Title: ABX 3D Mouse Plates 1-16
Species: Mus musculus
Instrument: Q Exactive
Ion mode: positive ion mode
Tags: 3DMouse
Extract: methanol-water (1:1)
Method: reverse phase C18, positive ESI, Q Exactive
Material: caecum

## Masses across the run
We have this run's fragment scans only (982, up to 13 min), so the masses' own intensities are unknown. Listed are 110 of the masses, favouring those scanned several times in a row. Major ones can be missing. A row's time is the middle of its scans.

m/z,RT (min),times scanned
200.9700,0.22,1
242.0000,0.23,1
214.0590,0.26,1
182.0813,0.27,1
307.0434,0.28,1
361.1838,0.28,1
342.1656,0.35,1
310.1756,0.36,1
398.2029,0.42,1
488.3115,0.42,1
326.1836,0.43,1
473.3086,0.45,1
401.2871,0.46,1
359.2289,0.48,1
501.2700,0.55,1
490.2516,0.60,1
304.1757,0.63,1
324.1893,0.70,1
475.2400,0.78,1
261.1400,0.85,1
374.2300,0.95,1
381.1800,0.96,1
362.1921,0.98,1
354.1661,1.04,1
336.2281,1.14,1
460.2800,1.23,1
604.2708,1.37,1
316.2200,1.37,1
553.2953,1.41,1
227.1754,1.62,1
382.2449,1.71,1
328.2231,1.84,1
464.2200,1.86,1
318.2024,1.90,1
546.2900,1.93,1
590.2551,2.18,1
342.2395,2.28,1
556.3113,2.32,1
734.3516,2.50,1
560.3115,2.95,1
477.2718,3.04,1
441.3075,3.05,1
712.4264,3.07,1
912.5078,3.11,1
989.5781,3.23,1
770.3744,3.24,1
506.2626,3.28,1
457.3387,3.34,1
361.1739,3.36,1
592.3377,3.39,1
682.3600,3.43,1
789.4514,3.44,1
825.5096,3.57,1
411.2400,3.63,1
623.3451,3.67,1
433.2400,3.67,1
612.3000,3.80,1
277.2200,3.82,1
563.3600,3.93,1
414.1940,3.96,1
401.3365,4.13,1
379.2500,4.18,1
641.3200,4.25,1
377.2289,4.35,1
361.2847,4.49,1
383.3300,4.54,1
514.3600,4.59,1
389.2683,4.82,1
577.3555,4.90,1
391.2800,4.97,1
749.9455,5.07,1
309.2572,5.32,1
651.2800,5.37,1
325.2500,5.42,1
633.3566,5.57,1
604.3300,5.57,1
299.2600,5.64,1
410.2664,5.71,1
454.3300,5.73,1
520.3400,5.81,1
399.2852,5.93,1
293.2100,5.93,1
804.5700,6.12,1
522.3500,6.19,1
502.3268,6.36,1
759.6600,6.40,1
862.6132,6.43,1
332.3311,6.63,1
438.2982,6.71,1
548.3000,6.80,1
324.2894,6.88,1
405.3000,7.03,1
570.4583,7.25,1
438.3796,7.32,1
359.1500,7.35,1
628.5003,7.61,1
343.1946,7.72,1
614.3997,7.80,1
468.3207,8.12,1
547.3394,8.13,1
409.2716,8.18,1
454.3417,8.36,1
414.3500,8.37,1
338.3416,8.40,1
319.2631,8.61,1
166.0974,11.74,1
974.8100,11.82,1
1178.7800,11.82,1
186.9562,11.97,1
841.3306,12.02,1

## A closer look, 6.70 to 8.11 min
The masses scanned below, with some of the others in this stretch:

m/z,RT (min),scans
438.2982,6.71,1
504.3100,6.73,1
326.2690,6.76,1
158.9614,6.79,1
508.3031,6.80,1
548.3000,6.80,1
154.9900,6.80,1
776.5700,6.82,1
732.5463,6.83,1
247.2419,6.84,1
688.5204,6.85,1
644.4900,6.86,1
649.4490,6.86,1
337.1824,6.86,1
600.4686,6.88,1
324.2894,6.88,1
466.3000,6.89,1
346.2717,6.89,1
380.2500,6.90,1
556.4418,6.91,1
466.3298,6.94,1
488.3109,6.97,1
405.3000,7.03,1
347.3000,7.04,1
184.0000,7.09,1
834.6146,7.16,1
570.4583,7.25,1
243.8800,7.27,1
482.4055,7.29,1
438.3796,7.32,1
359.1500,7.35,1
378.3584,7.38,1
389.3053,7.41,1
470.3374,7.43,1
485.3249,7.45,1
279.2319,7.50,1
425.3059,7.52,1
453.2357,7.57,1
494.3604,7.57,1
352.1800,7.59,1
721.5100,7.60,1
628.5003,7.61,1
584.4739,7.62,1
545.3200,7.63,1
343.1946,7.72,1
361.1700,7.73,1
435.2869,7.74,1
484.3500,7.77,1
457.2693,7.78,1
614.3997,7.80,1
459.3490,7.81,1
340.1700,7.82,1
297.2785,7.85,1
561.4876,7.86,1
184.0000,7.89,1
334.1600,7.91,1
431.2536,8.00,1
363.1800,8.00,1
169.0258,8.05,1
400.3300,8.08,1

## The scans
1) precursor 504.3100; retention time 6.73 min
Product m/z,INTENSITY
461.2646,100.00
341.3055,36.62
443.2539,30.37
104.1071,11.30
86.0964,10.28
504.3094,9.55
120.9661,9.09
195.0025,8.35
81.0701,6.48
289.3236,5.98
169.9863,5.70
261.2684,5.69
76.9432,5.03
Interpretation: Small ions: 104.1071 C5H14NO+, 86.0964 C5H12N+, 81.0701 C6H9+.

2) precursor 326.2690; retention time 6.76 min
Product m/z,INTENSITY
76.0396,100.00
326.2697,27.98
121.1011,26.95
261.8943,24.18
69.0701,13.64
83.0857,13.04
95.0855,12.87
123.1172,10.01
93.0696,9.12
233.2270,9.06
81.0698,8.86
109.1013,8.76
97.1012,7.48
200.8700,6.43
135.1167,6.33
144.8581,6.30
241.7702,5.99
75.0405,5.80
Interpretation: Likely the lipid FA 17:1 amide of glycine (C19H35NO3, [M+H]+). Confidence 0.73.
Assigned peaks:
- 326.2697 precursor
- 233.2270 C17H29+ loss of C2H7NO3
- 135.1167 C10H15+ loss of C9H21NO3
- 123.1172 C9H15+
- 121.1011 C9H13+
- 109.1013 C8H13+
- 97.1012 C7H13+
- 95.0855 C7H11+
- 93.0696 C7H9+
- 83.0857 C6H11+
- 81.0698 C6H9+
- 76.0396 C2H6NO2+
- 69.0701 C5H9+

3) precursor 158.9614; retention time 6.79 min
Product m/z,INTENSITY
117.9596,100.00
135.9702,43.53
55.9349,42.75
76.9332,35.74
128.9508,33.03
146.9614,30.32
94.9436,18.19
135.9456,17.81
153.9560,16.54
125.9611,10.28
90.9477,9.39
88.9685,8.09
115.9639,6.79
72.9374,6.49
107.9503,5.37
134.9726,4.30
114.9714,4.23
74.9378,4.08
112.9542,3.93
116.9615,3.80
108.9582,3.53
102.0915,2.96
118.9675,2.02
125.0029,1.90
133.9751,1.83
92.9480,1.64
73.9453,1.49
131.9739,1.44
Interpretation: Reads as salt cluster ion. Confidence 0.80.

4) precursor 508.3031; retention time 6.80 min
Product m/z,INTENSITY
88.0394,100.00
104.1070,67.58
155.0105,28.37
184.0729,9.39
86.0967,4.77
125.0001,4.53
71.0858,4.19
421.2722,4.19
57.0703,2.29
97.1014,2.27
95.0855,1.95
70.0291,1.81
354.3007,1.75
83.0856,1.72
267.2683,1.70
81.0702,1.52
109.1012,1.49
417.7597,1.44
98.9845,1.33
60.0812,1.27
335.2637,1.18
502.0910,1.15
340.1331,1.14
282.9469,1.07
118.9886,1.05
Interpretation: Ion formula probably C24H47NO8P+. Confidence 0.81. Likely class: Glycerophospholipids.
Assigned peaks:
- 421.2722 C21H42O6P+ loss of C3H5NO2
- 184.0729 C5H15NO4P+
- 155.0105 C3H8O5P+
- 125.0001 C2H6O4P+
- 104.1070 C5H14NO+
- 88.0394 C3H6NO2+
- 86.0967 C5H12N+
- 71.0858 C5H11+

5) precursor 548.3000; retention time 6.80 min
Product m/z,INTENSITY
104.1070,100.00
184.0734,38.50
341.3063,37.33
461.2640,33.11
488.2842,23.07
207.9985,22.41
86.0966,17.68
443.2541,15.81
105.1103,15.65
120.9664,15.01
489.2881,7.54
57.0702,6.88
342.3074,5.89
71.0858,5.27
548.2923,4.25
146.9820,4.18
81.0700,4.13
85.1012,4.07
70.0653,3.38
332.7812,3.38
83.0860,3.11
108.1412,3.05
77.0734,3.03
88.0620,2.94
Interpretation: Small ions: 104.1070 C5H14NO+, 86.0966 C5H12N+, 71.0858 C5H11+, 57.0702 C4H9+. Often a marker: 104.1070 (choline); isomers are possible.

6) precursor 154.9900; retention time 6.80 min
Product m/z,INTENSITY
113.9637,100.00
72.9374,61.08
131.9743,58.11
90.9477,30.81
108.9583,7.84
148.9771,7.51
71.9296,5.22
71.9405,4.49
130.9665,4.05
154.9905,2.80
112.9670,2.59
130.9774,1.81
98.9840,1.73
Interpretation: Reads as inorganic or metal-containing ion. Confidence 0.80.

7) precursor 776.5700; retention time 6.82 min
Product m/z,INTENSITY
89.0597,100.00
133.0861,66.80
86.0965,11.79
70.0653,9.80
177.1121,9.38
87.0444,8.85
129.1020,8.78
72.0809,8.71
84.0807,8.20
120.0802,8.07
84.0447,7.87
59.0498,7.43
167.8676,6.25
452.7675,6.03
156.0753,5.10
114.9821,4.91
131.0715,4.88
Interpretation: Ion formula probably C38H82NO14+. Confidence 0.59.
Ranked candidates for C38H78O14 [M+NH4]+:
- CCCCCCCCCCCCOCCOCCOCCOCCOCCOCCOCCOCCOCCOCCOCCOCCOCCO: 0.46
- not listed: 0.54
Assigned peaks:
- 177.1121 C8H17O4+
- 133.0861 C6H13O3+
- 89.0597 C4H9O2+
- 87.0444 C4H7O2+
- 59.0498 C3H7O+

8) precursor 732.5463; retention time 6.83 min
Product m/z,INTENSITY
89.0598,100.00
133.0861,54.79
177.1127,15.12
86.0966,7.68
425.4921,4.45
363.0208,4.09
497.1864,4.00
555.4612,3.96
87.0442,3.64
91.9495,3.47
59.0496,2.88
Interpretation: [M+NH4]+ of C36H74O13; a weak lead is CCCCCCCCCCCCOCCOCCOCCOCCOCCOCCOCCOCCOCCOCCOCCOCCO or something close to it. Confidence 0.58. Likely class: Organooxygen compounds.
Assigned peaks:
- 177.1127 C8H17O4+
- 133.0861 C6H13O3+
- 89.0598 C4H9O2+

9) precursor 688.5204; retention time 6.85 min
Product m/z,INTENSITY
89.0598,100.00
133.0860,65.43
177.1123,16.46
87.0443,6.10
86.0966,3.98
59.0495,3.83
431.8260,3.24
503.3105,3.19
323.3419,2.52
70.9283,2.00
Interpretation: Ion C34H74NO12+, likely [M+NH4]+ of C34H70O12; structure open. Confidence 0.87. Likely class: Organooxygen compounds.
Ranked candidates for C34H70O12 [M+NH4]+:
- CCCCCCCCCCCCOCCOCCOCCOCCOCCOCCOCCOCCOCCOCCOCCO: 0.36
- CCCCCCCCCCC(C)OCCOCCOCCOCCOCCOCCOCCOCCOCCOCCOCCO (in silico): 0.04
- not listed: 0.60
Assigned peaks:
- 177.1123 C8H17O4+
- 133.0860 C6H13O3+
- 89.0598 C4H9O2+
- 87.0443 C4H7O2+

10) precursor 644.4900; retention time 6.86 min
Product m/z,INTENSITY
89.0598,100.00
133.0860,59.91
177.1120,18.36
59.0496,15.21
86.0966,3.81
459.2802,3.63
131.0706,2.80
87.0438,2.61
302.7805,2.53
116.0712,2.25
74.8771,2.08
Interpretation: Ion C32H70NO11+, likely [M+NH4]+ of C32H66O11; structure open. Confidence 0.88. Likely class: Organooxygen compounds.
Ranked candidates for C32H66O11 [M+NH4]+:
- CCCCCCCCCCCCOCCOCCOCCOCCOCCOCCOCCOCCOCCOCCO: 0.37
- CC(C)CC(C)CC(CC(C)C)OCCOCCOCCOCCOCCOCCOCCOCCOCCOCCO: 0.06
- CCCCCCCCCCC(C)OCCOCCOCCOCCOCCOCCOCCOCCOCCOCCO (in silico): 0.04
- not listed: 0.53
Assigned peaks:
- 177.1120 C8H17O4+
- 133.0860 C6H13O3+
- 89.0598 C4H9O2+
- 59.0496 C3H7O+

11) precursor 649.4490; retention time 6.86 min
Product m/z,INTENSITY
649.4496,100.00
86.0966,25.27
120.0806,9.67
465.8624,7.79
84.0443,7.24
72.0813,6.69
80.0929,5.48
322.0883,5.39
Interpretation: Small ions: 120.0806 C8H10N+, 86.0966 C5H12N+, 84.0443 C4H6NO+, 72.0813 C4H10N+. Often a marker: 120.0806 (phenylalanine immonium), 86.0966 (leucine or isoleucine immonium), 84.0443 (glutamate or glutamine fragment); isomers are possible.

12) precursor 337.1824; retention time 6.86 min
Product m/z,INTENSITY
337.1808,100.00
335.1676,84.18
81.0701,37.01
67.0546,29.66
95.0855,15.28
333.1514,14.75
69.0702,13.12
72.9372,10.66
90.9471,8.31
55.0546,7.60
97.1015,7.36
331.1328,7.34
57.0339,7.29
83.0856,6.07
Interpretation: Tentative formulas, best first: C19H29O3S+ 0.67. Assuming C19H29O3S+: fragment formulas: 97.1015 C7H13+, 95.0855 C7H11+, 83.0856 C6H11+, 81.0701 C6H9+, 69.0702 C5H9+, 67.0546 C5H7+, 57.0339 C3H5O+, 55.0546 C4H7+.

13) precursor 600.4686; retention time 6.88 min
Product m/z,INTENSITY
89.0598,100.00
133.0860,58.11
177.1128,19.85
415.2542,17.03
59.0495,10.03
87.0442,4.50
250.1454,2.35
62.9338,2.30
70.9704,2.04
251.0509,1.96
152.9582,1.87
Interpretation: Likely Polidocanol, CCCCCCCCCCCCOCCOCCOCCOCCOCCOCCOCCOCCOCCO or a close isomer (C30H62O10, [M+NH4]+). Confidence 0.86. Likely class: Organooxygen compounds.
Assigned peaks:
- 415.2542 C18H39O10+ loss of C12H27N
- 177.1128 C8H17O4+
- 133.0860 C6H13O3+
- 89.0598 C4H9O2+
- 87.0442 C4H7O2+
- 59.0495 C3H7O+

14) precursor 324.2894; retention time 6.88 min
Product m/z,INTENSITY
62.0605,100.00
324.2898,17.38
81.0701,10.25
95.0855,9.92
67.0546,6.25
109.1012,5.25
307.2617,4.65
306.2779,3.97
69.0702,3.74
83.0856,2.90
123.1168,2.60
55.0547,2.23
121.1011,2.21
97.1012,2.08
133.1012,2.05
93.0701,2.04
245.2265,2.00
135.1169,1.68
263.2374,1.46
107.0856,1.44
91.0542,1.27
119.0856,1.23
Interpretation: Lipid NAE 18:2 (C20H37NO2, [M+H]+); chains and positions are not fixed. Confidence 0.99.
Assigned peaks:
- 324.2898 precursor
- 109.1012 C8H13+
- 95.0855 C7H11+
- 81.0701 C6H9+
- 67.0546 C5H7+
- 62.0605 C2H8NO+

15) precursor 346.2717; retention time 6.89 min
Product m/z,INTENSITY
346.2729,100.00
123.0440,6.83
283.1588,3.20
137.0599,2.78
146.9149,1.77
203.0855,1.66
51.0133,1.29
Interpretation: Elutes with scan 14, and the two masses fit one molecule, C20H37NO2, as [M+H]+ there and [M+Na]+ here. Tentatively the lipid NAE 18:2 (C20H37NO2, [M+Na]+). This ion alone may not settle the call. Confidence 0.57.
Assigned peaks:
- 346.2729 precursor
- 137.0599 C8H9O2+
- 123.0440 C7H7O2+

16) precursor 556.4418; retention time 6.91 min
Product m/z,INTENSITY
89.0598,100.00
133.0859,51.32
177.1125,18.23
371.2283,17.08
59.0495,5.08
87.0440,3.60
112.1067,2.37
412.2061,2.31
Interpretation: Likely Octaethylene glycol monododecyl ether, CCCCCCCCCCCCOCCOCCOCCOCCOCCOCCOCCOCCO or a close isomer (C28H58O9, [M+NH4]+). Confidence 0.75. Likely class: Organooxygen compounds.
Assigned peaks:
- 371.2283 C16H35O9+ loss of C12H27N
- 177.1125 C8H17O4+
- 133.0859 C6H13O3+
- 89.0598 C4H9O2+
- 59.0495 C3H7O+

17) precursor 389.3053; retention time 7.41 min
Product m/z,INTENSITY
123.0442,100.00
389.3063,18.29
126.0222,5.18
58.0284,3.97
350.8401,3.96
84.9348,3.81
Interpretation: Ion formula probably C25H41O3+. Confidence 0.72.
Assigned peaks:
- 389.3063 precursor
- 123.0442 C7H7O2+

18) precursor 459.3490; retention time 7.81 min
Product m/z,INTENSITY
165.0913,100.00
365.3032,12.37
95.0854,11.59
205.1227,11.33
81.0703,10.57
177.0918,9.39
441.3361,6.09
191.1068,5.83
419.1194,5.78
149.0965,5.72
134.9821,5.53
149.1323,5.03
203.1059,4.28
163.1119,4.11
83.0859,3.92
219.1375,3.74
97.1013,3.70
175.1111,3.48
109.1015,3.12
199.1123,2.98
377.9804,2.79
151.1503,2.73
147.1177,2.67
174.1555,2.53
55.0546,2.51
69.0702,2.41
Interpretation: Ion C29H47O4+, likely [M+H]+ of C29H46O4; structure open. Confidence 0.83. Likely class: Prenol lipids.
Ranked candidates for C29H46O4 [M+H]+:
- CC(=CCCC(C)CCCC(C)CCCC1(C)CCc2c(C)c(O)c(C)c(C)c2O1)C(=O)O (in silico): 0.09
- Cc1c(C)c2c(c(C=O)c1O)CCC(C)(C(=O)CCC(C)CCCC(C)CCCC(C)C)O2: 0.07
- Cc1c(C)c2c(c(C)c1OCCCCC(=O)O)CCC(C)(C=CCC(C)CCCC(C)C)O2: 0.04
- not listed: 0.80
Assigned peaks:
- 441.3361 C29H45O3+ loss of H2O
- 205.1227 C13H17O2+
- 203.1059 C13H15O2+
- 191.1068 C12H15O2+
- 177.0918 C11H13O2+
- 165.0913 C10H13O2+
- 163.1119 C11H15O+
- 149.1323 C11H17+
- 149.0965 C10H13O+
- 95.0854 C7H11+
- 81.0703 C6H9+

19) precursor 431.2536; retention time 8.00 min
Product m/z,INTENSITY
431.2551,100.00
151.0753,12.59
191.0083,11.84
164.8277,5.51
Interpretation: Ion formula probably C20H41NaO6P+. A better scan would help confirm this. Confidence 0.76.
Ranked candidates for C20H41O6P [M+Na]+:
- CCCCCCCCCCCCCCCC1OCC(COP(=O)(O)OC)O1 (in silico): 0.12
- not listed: 0.88
Assigned peaks:
- 431.2551 precursor
- 191.0083 C4H9NaO5P+
- 151.0753 C9H11O2+

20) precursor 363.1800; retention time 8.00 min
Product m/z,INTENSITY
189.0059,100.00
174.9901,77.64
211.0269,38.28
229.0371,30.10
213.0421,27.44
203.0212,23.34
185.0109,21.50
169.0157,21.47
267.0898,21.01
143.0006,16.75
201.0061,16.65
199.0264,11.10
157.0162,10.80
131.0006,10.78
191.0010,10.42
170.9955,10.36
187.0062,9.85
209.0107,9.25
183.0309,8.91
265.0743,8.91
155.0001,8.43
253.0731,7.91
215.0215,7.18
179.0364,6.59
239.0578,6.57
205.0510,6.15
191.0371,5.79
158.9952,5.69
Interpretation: Reads as metal adduct ion. Confidence 0.86.

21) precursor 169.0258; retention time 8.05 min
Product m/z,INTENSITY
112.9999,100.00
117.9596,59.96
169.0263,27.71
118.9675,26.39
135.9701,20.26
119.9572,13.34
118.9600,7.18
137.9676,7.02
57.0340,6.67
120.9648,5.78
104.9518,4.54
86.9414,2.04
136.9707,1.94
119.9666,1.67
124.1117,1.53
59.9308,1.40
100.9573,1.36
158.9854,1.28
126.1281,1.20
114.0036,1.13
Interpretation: The ion is C4H10O5P+. A better scan would help confirm this.

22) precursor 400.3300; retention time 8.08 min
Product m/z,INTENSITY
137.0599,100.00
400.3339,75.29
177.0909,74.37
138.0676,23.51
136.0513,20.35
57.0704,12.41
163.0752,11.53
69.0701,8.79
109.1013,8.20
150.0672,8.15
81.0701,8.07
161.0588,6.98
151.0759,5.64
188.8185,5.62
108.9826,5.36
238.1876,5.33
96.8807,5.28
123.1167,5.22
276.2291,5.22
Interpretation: Small ions: 151.0759 C9H11O2+, 123.1167 C9H15+, 109.1013 C8H13+, 81.0701 C6H9+, 69.0701 C5H9+, 57.0704 C4H9+.

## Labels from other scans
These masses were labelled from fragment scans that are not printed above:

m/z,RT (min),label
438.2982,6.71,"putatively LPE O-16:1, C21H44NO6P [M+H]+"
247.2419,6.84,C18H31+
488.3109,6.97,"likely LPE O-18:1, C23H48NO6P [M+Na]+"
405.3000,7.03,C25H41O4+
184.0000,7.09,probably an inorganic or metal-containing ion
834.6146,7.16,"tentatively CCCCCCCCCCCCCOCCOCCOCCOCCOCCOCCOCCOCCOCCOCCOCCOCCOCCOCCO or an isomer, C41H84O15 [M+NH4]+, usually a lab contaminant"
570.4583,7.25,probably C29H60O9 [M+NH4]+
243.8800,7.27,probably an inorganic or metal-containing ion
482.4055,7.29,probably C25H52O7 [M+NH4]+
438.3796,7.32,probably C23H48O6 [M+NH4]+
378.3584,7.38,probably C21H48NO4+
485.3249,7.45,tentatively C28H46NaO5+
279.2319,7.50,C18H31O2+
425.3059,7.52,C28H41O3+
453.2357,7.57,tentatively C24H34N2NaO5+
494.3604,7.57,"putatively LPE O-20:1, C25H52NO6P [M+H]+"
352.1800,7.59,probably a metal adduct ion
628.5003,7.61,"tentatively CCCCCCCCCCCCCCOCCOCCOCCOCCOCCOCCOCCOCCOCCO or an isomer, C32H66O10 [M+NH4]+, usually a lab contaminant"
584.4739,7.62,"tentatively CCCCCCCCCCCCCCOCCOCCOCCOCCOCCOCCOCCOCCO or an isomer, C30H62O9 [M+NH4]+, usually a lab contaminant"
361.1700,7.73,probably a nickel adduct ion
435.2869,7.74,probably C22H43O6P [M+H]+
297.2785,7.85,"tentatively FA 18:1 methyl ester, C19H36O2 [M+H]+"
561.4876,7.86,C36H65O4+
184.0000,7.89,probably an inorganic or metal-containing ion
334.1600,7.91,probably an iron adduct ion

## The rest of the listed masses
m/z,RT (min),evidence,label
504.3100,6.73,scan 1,unlabelled
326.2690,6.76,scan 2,"likely FA 17:1 amide of glycine, C19H35NO3 [M+H]+"
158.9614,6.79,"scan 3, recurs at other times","probably a salt cluster ion (perhaps background, or a peak's tail)"
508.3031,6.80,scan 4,tentatively C24H47NO8P+
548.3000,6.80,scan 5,unlabelled
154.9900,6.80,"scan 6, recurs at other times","probably an inorganic or metal-containing ion (perhaps background, or a peak's tail)"
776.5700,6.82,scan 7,tentatively C38H82NO14+
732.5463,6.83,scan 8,"tentatively CCCCCCCCCCCCOCCOCCOCCOCCOCCOCCOCCOCCOCCOCCOCCOCCO or an isomer, C36H74O13 [M+NH4]+, usually a lab contaminant"
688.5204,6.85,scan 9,probably C34H70O12 [M+NH4]+
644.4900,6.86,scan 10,probably C32H66O11 [M+NH4]+
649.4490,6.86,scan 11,unlabelled
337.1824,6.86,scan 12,unlabelled
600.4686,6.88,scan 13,"likely Polidocanol or an isomer, C30H62O10 [M+NH4]+, usually a lab contaminant"
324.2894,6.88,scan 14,"NAE 18:2, C20H37NO2 [M+H]+"
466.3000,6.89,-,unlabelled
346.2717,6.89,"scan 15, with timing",probably [M+Na]+ of the molecule that gives 324.2894 (NAE 18:2)
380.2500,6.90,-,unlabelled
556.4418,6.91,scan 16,"likely Octaethylene glycol monododecyl ether or an isomer, C28H58O9 [M+NH4]+, usually a lab contaminant"
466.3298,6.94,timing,probably [M+H]+ of the molecule that gives 488.3109 (likely LPE O-18:1)
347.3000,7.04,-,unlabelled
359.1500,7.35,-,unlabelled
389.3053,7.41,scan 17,tentatively C25H41O3+
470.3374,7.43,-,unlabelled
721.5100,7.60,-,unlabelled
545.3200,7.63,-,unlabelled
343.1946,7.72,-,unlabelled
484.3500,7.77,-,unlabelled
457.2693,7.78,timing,probably [M+Na]+ of the molecule that gives 435.2869 (C22H43O6P)
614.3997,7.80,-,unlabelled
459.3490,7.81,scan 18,probably C29H46O4 [M+H]+
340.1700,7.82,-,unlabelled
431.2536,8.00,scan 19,tentatively C20H41NaO6P+
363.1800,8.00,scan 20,probably a metal adduct ion
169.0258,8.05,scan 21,probably C4H10O5P+
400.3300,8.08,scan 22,unlabelled

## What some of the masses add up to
- At 6.88 min, 2 masses probably come from one molecule, NAE 18:2 (C20H37NO2): 324.2894 [M+H]+ and 346.2717 [M+Na]+.
- At 6.97 min, 2 masses probably come from one molecule, likely LPE O-18:1 (C23H48NO6P): 488.3109 [M+Na]+ and 466.3298 [M+H]+.
- At 7.74 min, 2 masses probably come from one molecule, C22H43O6P: 435.2869 [M+H]+ and 457.2693 [M+Na]+.